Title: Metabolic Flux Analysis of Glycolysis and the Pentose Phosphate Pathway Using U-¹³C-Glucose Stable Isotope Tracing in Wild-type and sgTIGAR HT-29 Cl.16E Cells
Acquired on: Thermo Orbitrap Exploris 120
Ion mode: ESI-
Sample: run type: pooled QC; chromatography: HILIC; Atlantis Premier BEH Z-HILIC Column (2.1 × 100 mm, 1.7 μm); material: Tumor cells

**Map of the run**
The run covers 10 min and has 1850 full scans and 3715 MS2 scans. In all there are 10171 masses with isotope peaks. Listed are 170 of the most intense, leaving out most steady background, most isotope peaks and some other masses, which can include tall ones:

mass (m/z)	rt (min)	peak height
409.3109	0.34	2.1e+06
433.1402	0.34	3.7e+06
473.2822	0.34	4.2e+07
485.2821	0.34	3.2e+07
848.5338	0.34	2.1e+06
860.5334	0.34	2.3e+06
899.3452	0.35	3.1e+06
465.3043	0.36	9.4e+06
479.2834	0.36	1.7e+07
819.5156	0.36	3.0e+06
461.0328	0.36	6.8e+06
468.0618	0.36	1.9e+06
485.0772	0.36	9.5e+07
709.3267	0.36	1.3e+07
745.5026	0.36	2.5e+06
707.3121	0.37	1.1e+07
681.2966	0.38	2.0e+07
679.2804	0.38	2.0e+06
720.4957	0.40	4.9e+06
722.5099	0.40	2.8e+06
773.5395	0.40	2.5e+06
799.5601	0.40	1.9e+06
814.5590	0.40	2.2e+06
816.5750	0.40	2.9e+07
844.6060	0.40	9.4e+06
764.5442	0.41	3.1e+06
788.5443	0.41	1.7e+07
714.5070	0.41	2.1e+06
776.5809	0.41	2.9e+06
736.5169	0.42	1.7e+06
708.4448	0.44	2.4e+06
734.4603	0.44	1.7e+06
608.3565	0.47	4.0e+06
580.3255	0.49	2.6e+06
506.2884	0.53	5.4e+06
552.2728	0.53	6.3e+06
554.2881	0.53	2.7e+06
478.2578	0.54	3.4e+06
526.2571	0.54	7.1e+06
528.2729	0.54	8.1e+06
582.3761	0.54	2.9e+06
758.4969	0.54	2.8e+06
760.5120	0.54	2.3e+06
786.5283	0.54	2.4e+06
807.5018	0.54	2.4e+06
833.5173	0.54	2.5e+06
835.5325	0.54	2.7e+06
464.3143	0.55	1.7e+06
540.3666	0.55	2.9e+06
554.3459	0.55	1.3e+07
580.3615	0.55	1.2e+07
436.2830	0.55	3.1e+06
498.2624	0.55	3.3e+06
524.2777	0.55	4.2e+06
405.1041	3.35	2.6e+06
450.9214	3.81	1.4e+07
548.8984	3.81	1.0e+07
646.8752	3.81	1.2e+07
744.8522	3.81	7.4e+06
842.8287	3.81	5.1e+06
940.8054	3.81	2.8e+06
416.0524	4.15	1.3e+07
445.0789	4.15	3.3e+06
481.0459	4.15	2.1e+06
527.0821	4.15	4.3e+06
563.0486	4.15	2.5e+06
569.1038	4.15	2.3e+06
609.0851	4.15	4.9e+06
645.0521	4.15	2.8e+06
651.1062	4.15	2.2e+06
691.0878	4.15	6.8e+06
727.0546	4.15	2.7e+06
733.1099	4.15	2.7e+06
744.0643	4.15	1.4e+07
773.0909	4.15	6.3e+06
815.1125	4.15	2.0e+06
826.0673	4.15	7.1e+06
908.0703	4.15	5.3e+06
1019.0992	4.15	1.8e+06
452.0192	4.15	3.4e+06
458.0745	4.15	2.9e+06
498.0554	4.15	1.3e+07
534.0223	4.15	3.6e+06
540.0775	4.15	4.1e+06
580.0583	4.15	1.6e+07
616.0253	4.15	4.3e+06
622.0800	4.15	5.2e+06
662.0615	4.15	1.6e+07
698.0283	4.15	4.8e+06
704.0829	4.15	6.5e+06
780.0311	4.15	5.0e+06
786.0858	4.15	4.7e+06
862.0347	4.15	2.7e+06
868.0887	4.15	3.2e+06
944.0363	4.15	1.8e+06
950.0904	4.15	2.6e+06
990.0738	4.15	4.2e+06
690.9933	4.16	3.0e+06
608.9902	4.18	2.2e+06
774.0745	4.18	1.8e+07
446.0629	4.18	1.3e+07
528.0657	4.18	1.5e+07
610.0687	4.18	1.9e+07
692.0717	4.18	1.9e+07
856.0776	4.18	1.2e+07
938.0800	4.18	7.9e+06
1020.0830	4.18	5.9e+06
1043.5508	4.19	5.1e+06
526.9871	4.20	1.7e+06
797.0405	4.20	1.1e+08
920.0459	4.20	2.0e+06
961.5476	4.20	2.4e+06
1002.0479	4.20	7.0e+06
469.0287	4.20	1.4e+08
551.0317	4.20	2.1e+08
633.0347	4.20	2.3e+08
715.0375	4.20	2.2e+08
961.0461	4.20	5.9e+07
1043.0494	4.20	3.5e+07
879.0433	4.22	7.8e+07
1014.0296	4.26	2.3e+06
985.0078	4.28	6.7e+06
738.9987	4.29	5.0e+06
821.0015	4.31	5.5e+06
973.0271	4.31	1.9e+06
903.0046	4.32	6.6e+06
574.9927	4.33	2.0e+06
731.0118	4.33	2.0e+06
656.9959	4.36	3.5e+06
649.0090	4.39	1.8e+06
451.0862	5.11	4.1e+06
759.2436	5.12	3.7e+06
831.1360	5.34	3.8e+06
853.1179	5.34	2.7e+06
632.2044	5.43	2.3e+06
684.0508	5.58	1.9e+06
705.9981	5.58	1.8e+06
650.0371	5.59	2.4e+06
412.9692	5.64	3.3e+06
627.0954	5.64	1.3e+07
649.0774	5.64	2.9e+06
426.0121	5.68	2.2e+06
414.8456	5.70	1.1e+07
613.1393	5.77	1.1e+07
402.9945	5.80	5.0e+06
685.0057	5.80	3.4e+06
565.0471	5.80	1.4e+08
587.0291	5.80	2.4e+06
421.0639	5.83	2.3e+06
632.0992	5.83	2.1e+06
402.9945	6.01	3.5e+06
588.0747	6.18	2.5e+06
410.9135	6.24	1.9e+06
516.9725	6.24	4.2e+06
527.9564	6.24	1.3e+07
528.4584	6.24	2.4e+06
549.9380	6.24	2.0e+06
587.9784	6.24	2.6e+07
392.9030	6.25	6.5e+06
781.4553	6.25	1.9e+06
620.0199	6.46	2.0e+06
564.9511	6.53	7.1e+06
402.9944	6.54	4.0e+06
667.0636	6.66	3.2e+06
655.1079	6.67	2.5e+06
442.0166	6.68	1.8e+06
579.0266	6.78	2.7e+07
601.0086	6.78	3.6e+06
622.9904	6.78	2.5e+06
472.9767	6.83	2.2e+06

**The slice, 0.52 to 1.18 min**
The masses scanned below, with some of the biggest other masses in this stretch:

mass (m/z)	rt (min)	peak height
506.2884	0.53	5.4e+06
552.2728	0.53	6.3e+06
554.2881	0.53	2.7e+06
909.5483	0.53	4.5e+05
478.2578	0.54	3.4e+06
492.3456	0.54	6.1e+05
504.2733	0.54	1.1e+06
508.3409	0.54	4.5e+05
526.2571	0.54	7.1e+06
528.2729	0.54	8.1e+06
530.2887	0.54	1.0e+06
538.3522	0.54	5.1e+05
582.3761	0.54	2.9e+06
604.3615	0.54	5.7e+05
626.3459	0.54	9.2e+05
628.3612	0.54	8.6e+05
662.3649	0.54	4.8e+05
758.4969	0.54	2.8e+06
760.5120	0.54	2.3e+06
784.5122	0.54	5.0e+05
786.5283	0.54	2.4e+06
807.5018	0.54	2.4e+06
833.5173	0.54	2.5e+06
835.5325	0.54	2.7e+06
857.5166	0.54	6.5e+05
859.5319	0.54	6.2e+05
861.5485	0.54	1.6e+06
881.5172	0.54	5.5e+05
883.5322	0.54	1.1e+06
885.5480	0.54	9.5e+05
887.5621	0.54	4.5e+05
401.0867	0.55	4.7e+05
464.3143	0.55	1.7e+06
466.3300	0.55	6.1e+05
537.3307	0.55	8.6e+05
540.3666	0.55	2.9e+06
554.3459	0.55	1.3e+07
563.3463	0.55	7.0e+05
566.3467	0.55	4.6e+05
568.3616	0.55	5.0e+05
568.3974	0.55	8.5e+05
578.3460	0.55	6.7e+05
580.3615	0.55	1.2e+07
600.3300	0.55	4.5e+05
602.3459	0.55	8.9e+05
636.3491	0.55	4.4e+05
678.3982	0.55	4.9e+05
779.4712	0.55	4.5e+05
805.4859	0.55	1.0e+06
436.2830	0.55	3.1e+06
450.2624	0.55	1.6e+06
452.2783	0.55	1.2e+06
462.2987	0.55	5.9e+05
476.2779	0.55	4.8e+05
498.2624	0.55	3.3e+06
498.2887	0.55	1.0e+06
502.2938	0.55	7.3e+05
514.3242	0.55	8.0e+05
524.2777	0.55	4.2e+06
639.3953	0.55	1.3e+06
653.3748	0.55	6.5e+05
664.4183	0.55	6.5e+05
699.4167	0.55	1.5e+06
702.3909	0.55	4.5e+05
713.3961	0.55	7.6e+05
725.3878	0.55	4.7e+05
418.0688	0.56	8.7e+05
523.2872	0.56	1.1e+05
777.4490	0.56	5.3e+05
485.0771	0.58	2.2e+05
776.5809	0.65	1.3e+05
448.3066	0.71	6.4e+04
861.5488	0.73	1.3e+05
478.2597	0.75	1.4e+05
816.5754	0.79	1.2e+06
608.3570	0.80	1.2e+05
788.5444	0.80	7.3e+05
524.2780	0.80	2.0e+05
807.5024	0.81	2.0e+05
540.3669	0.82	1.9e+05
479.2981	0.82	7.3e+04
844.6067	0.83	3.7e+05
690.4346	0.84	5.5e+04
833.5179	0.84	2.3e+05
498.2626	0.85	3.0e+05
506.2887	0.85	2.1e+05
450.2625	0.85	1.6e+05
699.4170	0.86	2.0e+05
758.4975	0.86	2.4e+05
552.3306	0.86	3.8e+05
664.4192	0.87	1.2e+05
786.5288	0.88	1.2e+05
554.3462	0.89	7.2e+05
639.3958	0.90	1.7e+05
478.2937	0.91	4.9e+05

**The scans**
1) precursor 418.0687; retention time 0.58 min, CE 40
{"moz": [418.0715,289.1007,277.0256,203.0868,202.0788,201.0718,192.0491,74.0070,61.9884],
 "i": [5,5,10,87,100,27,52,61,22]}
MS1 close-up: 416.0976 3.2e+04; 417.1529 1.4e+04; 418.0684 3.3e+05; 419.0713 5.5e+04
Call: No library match. Candidate ion formulas, none certain: C16H15F3N3O5S- 0.44.

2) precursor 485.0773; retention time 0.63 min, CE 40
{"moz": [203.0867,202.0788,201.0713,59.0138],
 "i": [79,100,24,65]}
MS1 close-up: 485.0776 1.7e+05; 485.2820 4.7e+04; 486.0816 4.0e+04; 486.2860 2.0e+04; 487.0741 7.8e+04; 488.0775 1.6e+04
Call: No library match. Candidate ion formulas, none certain: C16H21O17- 0.48; C21H17N4O8S- 0.08. By mass alone: 59.0138 C2H3O2-.

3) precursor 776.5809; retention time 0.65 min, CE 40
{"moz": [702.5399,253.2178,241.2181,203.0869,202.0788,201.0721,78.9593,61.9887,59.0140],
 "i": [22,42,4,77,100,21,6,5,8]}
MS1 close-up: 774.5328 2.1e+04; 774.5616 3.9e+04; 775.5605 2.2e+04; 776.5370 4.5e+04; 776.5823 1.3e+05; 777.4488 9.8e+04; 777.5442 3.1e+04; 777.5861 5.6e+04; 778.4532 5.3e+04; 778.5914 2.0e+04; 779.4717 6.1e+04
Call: Likely the lipid PC O-33:1 (C41H82NO7P, [M+HCOO]-). Confidence 0.71.
Annotated peaks:
  253.2178 = C16H29O2-
  241.2181 = C15H29O2-
  78.9593 = O3P-
  59.0140 = C2H3O2-

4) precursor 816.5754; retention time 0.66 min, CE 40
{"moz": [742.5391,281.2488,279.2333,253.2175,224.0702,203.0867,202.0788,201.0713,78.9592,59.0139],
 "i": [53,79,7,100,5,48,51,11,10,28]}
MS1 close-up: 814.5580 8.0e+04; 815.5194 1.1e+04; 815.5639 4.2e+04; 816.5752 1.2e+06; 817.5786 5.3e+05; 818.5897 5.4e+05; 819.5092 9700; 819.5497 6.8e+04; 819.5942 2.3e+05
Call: The fragments point to phosphatidylcholine: PC 16:1_18:1, C42H80NO8P, [M+CH3COO]-. Double-bond positions are not determined.
Annotated peaks:
  742.5391 = C41H77NO8P-
  281.2488 = C18H33O2-
  279.2333 = C18H31O2-
  253.2175 = C16H29O2-
  224.0702 = C7H15NO5P-
  78.9592 = O3P-
  59.0139 = C2H3O2-

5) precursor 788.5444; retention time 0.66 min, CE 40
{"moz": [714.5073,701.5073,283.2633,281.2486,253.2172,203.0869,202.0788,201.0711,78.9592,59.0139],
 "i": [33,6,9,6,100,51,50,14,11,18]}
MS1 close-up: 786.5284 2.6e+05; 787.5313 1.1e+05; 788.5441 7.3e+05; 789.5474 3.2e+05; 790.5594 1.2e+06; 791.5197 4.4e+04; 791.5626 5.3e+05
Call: PC 16:1_16:1, C40H76NO8P, [M+CH3COO]-; phosphatidylcholine by its class-specific fragments.
Annotated peaks:
  714.5073 = C39H73NO8P-
  281.2486 = C18H33O2-
  253.2172 = C16H29O2-
  78.9592 = O3P-
  59.0139 = C2H3O2-

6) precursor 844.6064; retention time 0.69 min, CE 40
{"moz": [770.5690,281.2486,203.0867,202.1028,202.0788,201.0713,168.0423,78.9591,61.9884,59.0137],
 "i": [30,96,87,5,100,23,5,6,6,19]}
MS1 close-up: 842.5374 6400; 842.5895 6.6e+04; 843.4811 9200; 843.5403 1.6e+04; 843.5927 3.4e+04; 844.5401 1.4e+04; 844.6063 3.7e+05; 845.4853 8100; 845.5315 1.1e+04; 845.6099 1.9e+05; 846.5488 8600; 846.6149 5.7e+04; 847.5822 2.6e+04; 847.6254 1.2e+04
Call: Fragments are those of a phosphatidylcholine. Mass fits PC 18:1_18:1, C44H84NO8P, as [M+CH3COO]-.
Annotated peaks:
  770.5690 = C43H81NO8P-
  281.2486 = C18H33O2-
  168.0423 = C4H11NO4P-
  78.9591 = O3P-
  59.0137 = C2H3O2-

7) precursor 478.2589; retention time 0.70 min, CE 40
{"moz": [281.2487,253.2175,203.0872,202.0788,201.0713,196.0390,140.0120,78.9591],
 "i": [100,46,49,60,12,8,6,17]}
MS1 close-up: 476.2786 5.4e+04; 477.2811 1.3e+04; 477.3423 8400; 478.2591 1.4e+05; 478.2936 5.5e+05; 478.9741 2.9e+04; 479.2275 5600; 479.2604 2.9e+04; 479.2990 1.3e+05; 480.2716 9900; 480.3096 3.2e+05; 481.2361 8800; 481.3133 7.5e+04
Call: Ion C22H41NO8P-, likely [M-H]- of C22H42NO8P; structure open. Confidence 0.85. The spectrum may be mixed.
Annotated peaks:
  281.2487 = C18H33O2-
  253.2175 = C16H29O2-
  196.0390 = C5H11NO5P-
  140.0120 = C2H7NO4P-
  78.9591 = O3P-
Candidates for C22H42NO8P [M-H]-, with the chance of each:
  CCCCCCC=CCCCCCCCC(=O)OCC(COP(=O)(O)OCCN)OC=O (in silico), p=0.09
  CCCCCCC=CCCCCCCCC(=O)OC(COC=O)COP(=O)(O)OCCN (in silico), p=0.06
  none of these, p=0.85

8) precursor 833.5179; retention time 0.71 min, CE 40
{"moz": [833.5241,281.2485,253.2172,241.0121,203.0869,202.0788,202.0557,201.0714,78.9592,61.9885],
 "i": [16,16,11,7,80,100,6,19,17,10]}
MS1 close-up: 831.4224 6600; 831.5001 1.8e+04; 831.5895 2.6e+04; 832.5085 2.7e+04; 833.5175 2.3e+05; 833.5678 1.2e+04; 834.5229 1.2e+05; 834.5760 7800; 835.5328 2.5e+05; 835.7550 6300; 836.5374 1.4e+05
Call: The ion is C43H78O13P-. This scan alone may not settle the call. Confidence 0.96.
Annotated peaks:
  833.5241 = C43H78O13P- precursor
  281.2485 = C18H33O2-
  253.2172 = C16H29O2-
  241.0121 = C6H10O8P-
  78.9592 = O3P-

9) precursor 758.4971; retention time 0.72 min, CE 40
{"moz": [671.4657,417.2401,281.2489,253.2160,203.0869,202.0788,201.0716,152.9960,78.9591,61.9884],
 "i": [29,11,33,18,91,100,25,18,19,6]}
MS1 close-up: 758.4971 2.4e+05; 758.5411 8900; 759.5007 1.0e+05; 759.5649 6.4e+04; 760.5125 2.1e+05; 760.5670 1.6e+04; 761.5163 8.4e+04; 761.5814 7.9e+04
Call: phosphatidylserine; PS 16:1_18:1; C40H74NO10P; [M-H]-. Double-bond positions are not determined.
Annotated peaks:
  671.4657 = C37H68O8P-
  281.2489 = C18H33O2-
  152.9960 = C3H6O5P-
  78.9591 = O3P-

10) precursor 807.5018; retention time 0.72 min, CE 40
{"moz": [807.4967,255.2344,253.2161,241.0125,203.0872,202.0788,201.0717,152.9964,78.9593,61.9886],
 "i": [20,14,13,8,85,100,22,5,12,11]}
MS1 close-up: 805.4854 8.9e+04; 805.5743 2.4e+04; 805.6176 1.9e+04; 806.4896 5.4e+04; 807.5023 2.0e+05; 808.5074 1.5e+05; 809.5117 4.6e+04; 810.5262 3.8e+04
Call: The ion is C41H76O13P-. This scan alone may not settle the call. Confidence 0.93.
Annotated peaks:
  807.4967 = C41H76O13P- precursor
  241.0125 = C6H10O8P-
  152.9964 = C3H6O5P-
  78.9593 = O3P-

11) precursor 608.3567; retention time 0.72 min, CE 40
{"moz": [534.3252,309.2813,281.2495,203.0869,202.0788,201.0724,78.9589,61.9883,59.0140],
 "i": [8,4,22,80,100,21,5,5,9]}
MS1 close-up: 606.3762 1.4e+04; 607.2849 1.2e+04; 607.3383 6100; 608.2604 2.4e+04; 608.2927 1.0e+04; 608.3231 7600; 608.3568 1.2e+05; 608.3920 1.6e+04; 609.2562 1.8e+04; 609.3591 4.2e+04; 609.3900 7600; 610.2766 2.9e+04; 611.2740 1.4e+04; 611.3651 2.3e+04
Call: Ion formula probably C29H55NO10P-. Confidence 0.81.
Annotated peaks:
  281.2495 = C18H33O2-
  78.9589 = O3P-
  59.0140 = C2H3O2-
Candidates for C27H53NO8P [M+CH3COO]-, with the chance of each:
  CCCCCCCCC=CCCCCCCCC(=O)OCC(COP(=O)(O)OCC[N+](C)(C)C)OC=O, p=0.12
  none of these, p=0.88

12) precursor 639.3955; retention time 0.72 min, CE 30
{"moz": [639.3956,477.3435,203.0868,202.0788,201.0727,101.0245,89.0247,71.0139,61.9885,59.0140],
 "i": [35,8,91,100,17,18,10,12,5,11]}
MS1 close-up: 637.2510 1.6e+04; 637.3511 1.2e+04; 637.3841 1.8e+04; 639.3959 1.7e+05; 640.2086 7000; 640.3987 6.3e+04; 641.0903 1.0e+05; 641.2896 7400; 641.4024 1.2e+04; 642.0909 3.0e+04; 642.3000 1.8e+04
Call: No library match. No confident formula. By mass alone: 101.0245 C4H5O3-, 89.0247 C3H5O3-, 71.0139 C3H3O2-, 59.0140 C2H3O2-.

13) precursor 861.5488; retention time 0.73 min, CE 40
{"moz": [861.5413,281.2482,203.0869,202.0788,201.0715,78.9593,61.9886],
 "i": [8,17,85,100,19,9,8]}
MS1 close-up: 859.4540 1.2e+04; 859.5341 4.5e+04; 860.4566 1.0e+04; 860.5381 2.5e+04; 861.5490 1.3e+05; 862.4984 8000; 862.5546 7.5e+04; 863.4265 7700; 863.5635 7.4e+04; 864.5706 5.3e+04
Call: Ion C45H82O13P-, likely [M-H]- of C45H83O13P; structure open. This scan alone may not settle the call. Confidence 0.91.
Annotated peaks:
  861.5413 = C45H82O13P- precursor
  281.2482 = C18H33O2-
  78.9593 = O3P-

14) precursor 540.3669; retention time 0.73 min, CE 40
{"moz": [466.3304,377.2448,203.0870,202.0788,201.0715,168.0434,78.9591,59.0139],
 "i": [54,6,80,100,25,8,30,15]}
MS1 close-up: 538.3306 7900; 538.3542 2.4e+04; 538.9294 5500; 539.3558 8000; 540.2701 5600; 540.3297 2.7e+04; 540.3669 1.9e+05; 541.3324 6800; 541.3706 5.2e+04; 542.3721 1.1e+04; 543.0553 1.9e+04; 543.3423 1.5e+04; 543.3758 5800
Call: C26H55NO8P- fits the precursor's mass; [M+HCOO]- of C25H54NO6P. Structure not assigned.
Annotated peaks:
  466.3304 = C23H49NO6P-
  168.0434 = C4H11NO4P-
  78.9591 = O3P-
  59.0139 = C2H3O2-

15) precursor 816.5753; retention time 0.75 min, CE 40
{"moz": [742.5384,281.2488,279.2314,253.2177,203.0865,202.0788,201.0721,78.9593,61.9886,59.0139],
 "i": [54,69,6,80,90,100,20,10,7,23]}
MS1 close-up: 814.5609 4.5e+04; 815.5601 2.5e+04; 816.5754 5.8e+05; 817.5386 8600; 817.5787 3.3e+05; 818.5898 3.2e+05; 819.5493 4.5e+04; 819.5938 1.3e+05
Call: Lipid: PC 16:1_18:1 (C42H80NO8P, [M+CH3COO]-). Chain lengths come from the fragments; sn-positions and double-bond positions are open.
Annotated peaks:
  742.5384 = C41H77NO8P-
  281.2488 = C18H33O2-
  253.2177 = C16H29O2-
  78.9593 = O3P-
  59.0139 = C2H3O2-

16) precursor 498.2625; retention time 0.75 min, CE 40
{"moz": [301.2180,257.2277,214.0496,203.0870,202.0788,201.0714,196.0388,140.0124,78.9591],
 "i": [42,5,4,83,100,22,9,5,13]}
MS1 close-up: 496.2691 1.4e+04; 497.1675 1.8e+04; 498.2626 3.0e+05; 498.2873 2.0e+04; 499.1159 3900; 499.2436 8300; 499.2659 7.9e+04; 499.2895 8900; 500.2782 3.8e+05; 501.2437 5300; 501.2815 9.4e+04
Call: [M-H]- of LPE 20:5, C25H42NO7P (rule-based lipid annotation).
Annotated peaks:
  301.2180 = C20H29O2-
  257.2277 = C19H29-
  214.0496 = C5H13NO6P-
  196.0388 = C5H11NO5P-
  140.0124 = C2H7NO4P-
  78.9591 = O3P-

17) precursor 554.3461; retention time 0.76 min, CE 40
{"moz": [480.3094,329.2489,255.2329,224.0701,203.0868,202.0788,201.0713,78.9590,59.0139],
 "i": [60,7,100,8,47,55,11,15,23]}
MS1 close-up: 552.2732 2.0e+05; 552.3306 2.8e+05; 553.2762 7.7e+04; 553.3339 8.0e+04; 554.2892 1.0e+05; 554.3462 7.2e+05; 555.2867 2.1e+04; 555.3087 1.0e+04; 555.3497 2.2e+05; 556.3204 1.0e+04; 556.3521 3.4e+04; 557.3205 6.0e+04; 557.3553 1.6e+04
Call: The ion is C26H53NO9P-. Confidence 1.00.
Annotated peaks:
  480.3094 = C23H47NO7P-
  255.2329 = C16H31O2-
  224.0701 = C7H15NO5P-
  78.9590 = O3P-
  59.0139 = C2H3O2-

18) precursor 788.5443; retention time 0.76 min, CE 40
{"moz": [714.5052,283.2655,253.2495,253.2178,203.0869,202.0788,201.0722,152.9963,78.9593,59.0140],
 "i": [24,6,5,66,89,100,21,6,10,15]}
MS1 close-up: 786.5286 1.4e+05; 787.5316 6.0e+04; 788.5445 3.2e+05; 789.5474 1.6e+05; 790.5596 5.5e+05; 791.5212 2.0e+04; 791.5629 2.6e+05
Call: PC 16:1_16:1, C40H76NO8P, [M+CH3COO]-; phosphatidylcholine by its class-specific fragments.
Annotated peaks:
  253.2178 = C16H29O2-
  152.9963 = C3H6O5P-
  78.9593 = O3P-
  59.0140 = C2H3O2-

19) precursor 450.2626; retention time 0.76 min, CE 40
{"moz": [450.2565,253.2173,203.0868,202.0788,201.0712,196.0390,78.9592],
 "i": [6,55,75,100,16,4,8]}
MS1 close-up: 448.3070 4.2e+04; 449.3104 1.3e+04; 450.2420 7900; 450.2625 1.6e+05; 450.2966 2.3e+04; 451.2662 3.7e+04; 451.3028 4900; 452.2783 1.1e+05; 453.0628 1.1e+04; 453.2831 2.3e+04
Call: Lipid: LPE 16:1 (C21H42NO7P, [M-H]-).
Annotated peaks:
  253.2173 = C16H29O2-
  196.0390 = C5H11NO5P-
  78.9592 = O3P-

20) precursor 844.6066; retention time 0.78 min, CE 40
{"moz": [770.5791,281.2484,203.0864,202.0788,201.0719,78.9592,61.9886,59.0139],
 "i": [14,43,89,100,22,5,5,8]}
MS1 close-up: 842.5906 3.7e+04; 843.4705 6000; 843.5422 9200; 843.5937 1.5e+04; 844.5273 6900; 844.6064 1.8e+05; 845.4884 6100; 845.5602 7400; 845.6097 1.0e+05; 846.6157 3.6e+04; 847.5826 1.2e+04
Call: [M+CH3COO]- of PC 36:2, C44H84NO8P. Confidence 0.94.
Annotated peaks:
  281.2484 = C18H33O2-
  78.9592 = O3P-
  59.0139 = C2H3O2-

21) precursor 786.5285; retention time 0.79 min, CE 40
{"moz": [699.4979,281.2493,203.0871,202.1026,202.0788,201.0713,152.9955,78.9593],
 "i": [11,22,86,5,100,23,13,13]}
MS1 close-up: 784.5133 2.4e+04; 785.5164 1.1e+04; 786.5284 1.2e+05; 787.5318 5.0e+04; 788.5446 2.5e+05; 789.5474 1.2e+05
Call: [M-H]- of PS 18:1_18:1, C42H78NO10P (rule-based lipid annotation).
Annotated peaks:
  699.4979 = C39H72O8P-
  281.2493 = C18H33O2-
  152.9955 = C3H6O5P-
  78.9593 = O3P-

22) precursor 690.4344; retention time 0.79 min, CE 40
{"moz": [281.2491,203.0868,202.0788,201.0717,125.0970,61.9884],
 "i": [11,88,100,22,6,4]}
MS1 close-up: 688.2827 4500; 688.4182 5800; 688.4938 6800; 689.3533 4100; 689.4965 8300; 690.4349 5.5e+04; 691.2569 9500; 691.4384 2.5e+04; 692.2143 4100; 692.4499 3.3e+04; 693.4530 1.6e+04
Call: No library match. Candidate ion formulas, none certain: C35H65NO10P- 0.85. The first would be C35H66NO10P as [M-H]-. Assuming C35H65NO10P-: fragments: 281.2491 C18H33O2-, 125.0970 C8H13O-.

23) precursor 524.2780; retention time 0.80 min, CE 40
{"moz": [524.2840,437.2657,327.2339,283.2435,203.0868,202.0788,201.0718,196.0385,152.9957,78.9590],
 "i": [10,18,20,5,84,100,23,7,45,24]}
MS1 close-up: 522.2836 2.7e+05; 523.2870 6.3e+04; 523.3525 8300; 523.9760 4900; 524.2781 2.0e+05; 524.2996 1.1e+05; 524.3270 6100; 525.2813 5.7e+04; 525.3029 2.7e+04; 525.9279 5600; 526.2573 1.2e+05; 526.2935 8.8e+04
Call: Lipid: LPE 22:6 (C27H44NO7P, [M-H]-).
Annotated peaks:
  524.2840 = C27H43NO7P- precursor
  327.2339 = C22H31O2-
  283.2435 = C21H31-
  196.0385 = C5H11NO5P-
  152.9957 = C3H6O5P-
  78.9590 = O3P-

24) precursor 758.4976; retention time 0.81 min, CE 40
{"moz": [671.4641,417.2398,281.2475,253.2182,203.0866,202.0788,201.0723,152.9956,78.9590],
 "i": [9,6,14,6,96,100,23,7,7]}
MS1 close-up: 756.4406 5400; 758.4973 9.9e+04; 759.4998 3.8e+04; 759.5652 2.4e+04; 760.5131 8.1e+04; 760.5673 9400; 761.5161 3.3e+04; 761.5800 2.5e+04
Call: [M-H]- of PS 34:2, C40H74NO10P. Confidence 0.92.
Annotated peaks:
  671.4641 = C37H68O8P-
  253.2182 = C16H29O2-
  152.9956 = C3H6O5P-
  78.9590 = O3P-

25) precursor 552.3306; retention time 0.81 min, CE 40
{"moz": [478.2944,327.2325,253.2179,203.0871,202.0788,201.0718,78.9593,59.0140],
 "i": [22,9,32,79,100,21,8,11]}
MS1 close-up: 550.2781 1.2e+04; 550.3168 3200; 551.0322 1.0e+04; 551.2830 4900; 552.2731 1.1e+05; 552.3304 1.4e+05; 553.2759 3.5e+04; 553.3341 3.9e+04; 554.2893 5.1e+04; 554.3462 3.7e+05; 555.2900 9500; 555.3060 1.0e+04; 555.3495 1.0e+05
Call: Ion formula probably C26H51NO9P-. Confidence 0.78.
Annotated peaks:
  478.2944 = C23H45NO7P-
  253.2179 = C16H29O2-
  78.9593 = O3P-
  59.0140 = C2H3O2-

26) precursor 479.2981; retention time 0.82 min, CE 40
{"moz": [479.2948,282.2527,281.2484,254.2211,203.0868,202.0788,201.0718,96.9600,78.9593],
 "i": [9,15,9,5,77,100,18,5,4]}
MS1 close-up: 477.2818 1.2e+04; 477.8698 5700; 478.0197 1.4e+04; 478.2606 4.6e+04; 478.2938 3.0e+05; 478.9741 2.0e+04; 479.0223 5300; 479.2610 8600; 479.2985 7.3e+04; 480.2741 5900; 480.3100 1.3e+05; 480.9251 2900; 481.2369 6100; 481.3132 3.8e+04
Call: Likely the lipid LPE 18:1 (C23H46NO7P, [M-H]-). The selected precursor is its M+1 isotope peak. Confidence 0.80.

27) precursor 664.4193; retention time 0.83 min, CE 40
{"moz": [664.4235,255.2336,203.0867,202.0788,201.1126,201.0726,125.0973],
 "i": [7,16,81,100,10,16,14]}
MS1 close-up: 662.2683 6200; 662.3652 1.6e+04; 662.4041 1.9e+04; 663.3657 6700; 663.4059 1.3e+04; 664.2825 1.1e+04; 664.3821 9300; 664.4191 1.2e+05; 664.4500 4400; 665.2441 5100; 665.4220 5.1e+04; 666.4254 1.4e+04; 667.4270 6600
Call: Tentatively the lipid PC 25:1;O2 (C33H64NO10P, [M-H]-). Confidence 0.68.
Annotated peaks:
  664.4235 = C33H63NO10P- precursor
  255.2336 = C16H31O2-
  201.1126 = C10H17O4-
  125.0973 = C8H13O-

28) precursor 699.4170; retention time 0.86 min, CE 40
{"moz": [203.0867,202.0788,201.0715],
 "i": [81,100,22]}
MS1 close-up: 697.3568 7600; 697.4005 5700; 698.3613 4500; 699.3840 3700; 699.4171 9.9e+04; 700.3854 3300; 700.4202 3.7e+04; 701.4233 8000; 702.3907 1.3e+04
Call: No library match. Candidate ion formulas, none certain: C46H55N2O4- 0.17.

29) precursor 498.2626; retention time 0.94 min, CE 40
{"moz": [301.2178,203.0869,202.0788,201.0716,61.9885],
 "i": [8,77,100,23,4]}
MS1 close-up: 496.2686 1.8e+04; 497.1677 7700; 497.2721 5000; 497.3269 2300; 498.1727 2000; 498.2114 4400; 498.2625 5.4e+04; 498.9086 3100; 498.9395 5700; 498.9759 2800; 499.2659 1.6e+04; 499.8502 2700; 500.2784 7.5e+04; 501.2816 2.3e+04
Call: Ion C25H41NO7P-; neutral C25H42NO7P, RDBE 6; structure open.
Annotated peaks:
  301.2178 = C20H29O2-

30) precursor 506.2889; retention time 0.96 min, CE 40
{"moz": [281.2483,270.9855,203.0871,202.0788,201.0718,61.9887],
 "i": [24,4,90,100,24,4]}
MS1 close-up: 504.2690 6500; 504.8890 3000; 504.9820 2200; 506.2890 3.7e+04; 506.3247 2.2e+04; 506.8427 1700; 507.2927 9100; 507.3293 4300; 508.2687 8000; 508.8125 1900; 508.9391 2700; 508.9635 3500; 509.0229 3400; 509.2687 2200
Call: Ion C24H45NO8P-, likely [M-H]- of C24H46NO8P; structure open. Confidence 0.73.
Annotated peaks:
  281.2483 = C18H33O2-
Candidates for C24H46NO8P [M-H]-, with the chance of each:
  CCCCCCCCC=CCCCCCCCC(=O)OCC(COP(=O)(O)OCCN)OC=O (in silico), p=0.09
  CCCCCCCCC=CCCCCCCCC(=O)OC(COC=O)COP(=O)(O)OCCN (in silico), p=0.08
  none of these, p=0.83

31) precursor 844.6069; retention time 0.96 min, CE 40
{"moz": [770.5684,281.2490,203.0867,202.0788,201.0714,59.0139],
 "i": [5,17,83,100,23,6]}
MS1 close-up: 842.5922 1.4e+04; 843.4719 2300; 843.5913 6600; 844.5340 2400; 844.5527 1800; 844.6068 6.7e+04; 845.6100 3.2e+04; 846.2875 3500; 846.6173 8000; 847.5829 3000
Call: [M+CH3COO]- of PC 36:2, C44H84NO8P. Confidence 0.94.
Annotated peaks:
  281.2490 = C18H33O2-
  59.0139 = C2H3O2-

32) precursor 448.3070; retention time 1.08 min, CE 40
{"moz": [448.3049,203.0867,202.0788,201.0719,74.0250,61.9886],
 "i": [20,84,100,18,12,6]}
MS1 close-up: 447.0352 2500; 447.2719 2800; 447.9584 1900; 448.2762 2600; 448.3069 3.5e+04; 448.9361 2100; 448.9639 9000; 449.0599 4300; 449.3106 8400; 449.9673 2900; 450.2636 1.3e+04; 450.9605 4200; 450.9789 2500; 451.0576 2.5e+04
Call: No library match. Candidate ion formulas, none certain: C26H42NO5- 0.88. The first would be C26H43NO5 as [M-H]-. By mass alone: 74.0250 C2H4NO2-.

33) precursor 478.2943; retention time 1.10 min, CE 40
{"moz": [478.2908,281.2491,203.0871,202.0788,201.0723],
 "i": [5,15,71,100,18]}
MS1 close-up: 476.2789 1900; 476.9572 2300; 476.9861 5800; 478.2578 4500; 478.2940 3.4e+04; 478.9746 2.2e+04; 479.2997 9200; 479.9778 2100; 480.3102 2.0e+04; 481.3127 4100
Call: Ion formula probably C23H45NO7P-. Confidence 0.66.
Annotated peaks:
  478.2908 = C23H45NO7P- precursor
  281.2491 = C18H33O2-

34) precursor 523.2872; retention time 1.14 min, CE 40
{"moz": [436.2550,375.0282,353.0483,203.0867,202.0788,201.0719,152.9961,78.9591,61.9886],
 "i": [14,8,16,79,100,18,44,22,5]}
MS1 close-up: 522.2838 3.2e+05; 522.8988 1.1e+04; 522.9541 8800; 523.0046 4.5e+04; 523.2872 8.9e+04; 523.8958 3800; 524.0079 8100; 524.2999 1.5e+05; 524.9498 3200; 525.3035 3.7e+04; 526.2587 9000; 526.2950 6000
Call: Likely the lipid LPS 18:1 (C24H46NO9P, [M-H]-). The selected precursor is its M+1 isotope peak. Confidence 0.87.

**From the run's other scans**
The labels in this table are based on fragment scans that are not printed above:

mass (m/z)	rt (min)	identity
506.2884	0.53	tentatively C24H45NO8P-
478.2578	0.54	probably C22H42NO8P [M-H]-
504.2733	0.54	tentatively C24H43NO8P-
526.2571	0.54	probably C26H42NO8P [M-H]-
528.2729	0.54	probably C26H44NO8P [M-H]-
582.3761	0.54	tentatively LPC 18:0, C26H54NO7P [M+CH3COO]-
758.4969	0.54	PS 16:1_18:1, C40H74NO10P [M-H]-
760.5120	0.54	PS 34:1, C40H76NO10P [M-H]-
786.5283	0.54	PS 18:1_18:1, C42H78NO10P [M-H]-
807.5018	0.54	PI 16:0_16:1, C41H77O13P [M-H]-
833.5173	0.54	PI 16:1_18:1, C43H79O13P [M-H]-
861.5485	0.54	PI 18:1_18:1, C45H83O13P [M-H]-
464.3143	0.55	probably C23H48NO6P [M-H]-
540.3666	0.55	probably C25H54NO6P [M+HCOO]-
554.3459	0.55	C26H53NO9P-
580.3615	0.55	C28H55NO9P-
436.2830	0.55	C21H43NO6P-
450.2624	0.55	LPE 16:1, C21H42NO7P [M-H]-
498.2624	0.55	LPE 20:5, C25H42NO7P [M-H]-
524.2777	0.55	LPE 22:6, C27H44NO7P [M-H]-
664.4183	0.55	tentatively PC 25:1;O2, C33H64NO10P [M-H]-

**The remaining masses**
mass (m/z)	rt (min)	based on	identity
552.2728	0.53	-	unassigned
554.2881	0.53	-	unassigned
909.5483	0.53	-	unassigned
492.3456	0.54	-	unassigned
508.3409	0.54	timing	probably [M-H]- of the molecule that gives 554.3459 (C25H52NO7P)
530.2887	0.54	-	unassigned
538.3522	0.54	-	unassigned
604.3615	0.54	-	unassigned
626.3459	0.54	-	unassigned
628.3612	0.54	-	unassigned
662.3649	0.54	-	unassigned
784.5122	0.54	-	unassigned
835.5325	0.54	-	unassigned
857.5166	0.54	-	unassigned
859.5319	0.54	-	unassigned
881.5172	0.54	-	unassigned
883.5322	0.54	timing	probably [M+Na-2H]- of the molecule that gives 861.5485 (PI 18:1_18:1)
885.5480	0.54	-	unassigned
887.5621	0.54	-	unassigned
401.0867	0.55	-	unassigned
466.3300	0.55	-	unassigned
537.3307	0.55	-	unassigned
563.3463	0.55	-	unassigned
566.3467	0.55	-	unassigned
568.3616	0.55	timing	probably [M+HCOO]- of the molecule that gives 582.3761 (tentatively LPC 18:0)
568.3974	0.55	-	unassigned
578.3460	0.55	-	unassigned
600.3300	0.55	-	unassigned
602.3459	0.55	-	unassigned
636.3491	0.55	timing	probably [M+CF3COO]- of the molecule that gives 582.3761 (tentatively LPC 18:0)
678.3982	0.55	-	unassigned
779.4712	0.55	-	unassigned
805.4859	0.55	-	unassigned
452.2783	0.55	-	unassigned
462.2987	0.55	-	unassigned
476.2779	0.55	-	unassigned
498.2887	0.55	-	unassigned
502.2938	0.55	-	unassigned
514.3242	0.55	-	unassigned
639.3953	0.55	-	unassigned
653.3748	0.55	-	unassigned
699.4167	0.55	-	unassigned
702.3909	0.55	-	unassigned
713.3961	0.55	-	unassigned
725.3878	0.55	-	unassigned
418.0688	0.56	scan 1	unassigned
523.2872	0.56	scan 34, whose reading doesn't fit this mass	unassigned
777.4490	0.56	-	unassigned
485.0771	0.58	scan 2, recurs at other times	unassigned (perhaps background, or a peak's tail)
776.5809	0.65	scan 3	likely PC O-33:1, C41H82NO7P [M+HCOO]-
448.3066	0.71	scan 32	unassigned
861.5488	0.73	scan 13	probably C45H83O13P [M-H]-
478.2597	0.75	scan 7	probably C22H42NO8P [M-H]- (the spectrum may be mixed)
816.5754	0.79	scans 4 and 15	PC 16:1_18:1, C42H80NO8P [M+CH3COO]-
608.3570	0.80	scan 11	tentatively C29H55NO10P-
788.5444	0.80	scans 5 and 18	PC 16:1_16:1, C40H76NO8P [M+CH3COO]-
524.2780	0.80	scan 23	LPE 22:6, C27H44NO7P [M-H]-
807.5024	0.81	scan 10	probably C41H76O13P-
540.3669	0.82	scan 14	probably C25H54NO6P [M+HCOO]-
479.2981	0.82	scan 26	perhaps an isotope peak of C23H45NO7P-
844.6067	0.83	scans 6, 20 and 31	PC 18:1_18:1, C44H84NO8P [M+CH3COO]-
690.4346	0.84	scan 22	unassigned
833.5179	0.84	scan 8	probably C43H78O13P-
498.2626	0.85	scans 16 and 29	LPE 20:5, C25H42NO7P [M-H]-
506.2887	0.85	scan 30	probably C24H46NO8P [M-H]-
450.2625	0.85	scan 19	LPE 16:1, C21H42NO7P [M-H]-
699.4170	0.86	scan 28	unassigned
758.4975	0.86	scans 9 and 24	PS 16:1_18:1, C40H74NO10P [M-H]-
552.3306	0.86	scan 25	tentatively C26H51NO9P-
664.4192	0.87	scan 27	tentatively PC 25:1;O2, C33H64NO10P [M-H]-
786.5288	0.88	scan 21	PS 18:1_18:1, C42H78NO10P [M-H]-
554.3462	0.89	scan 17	C26H53NO9P-
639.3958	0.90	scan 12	unassigned
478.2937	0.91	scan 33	tentatively C23H45NO7P-

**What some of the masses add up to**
- At 0.54 min, 2 masses probably come from one molecule, PI 18:1_18:1 (C45H83O13P): 861.5485 [M-H]- and 883.5322 [M+Na-2H]-.
- At 0.54 min, 3 masses probably come from one molecule, tentatively LPC 18:0 (C26H54NO7P): 582.3761 [M+CH3COO]-, 568.3616 [M+HCOO]- and 636.3491 [M+CF3COO]-.
- At 0.55 min, 2 masses probably come from one molecule, C25H52NO7P: 554.3459 [M+HCOO]- and 508.3409 [M-H]-.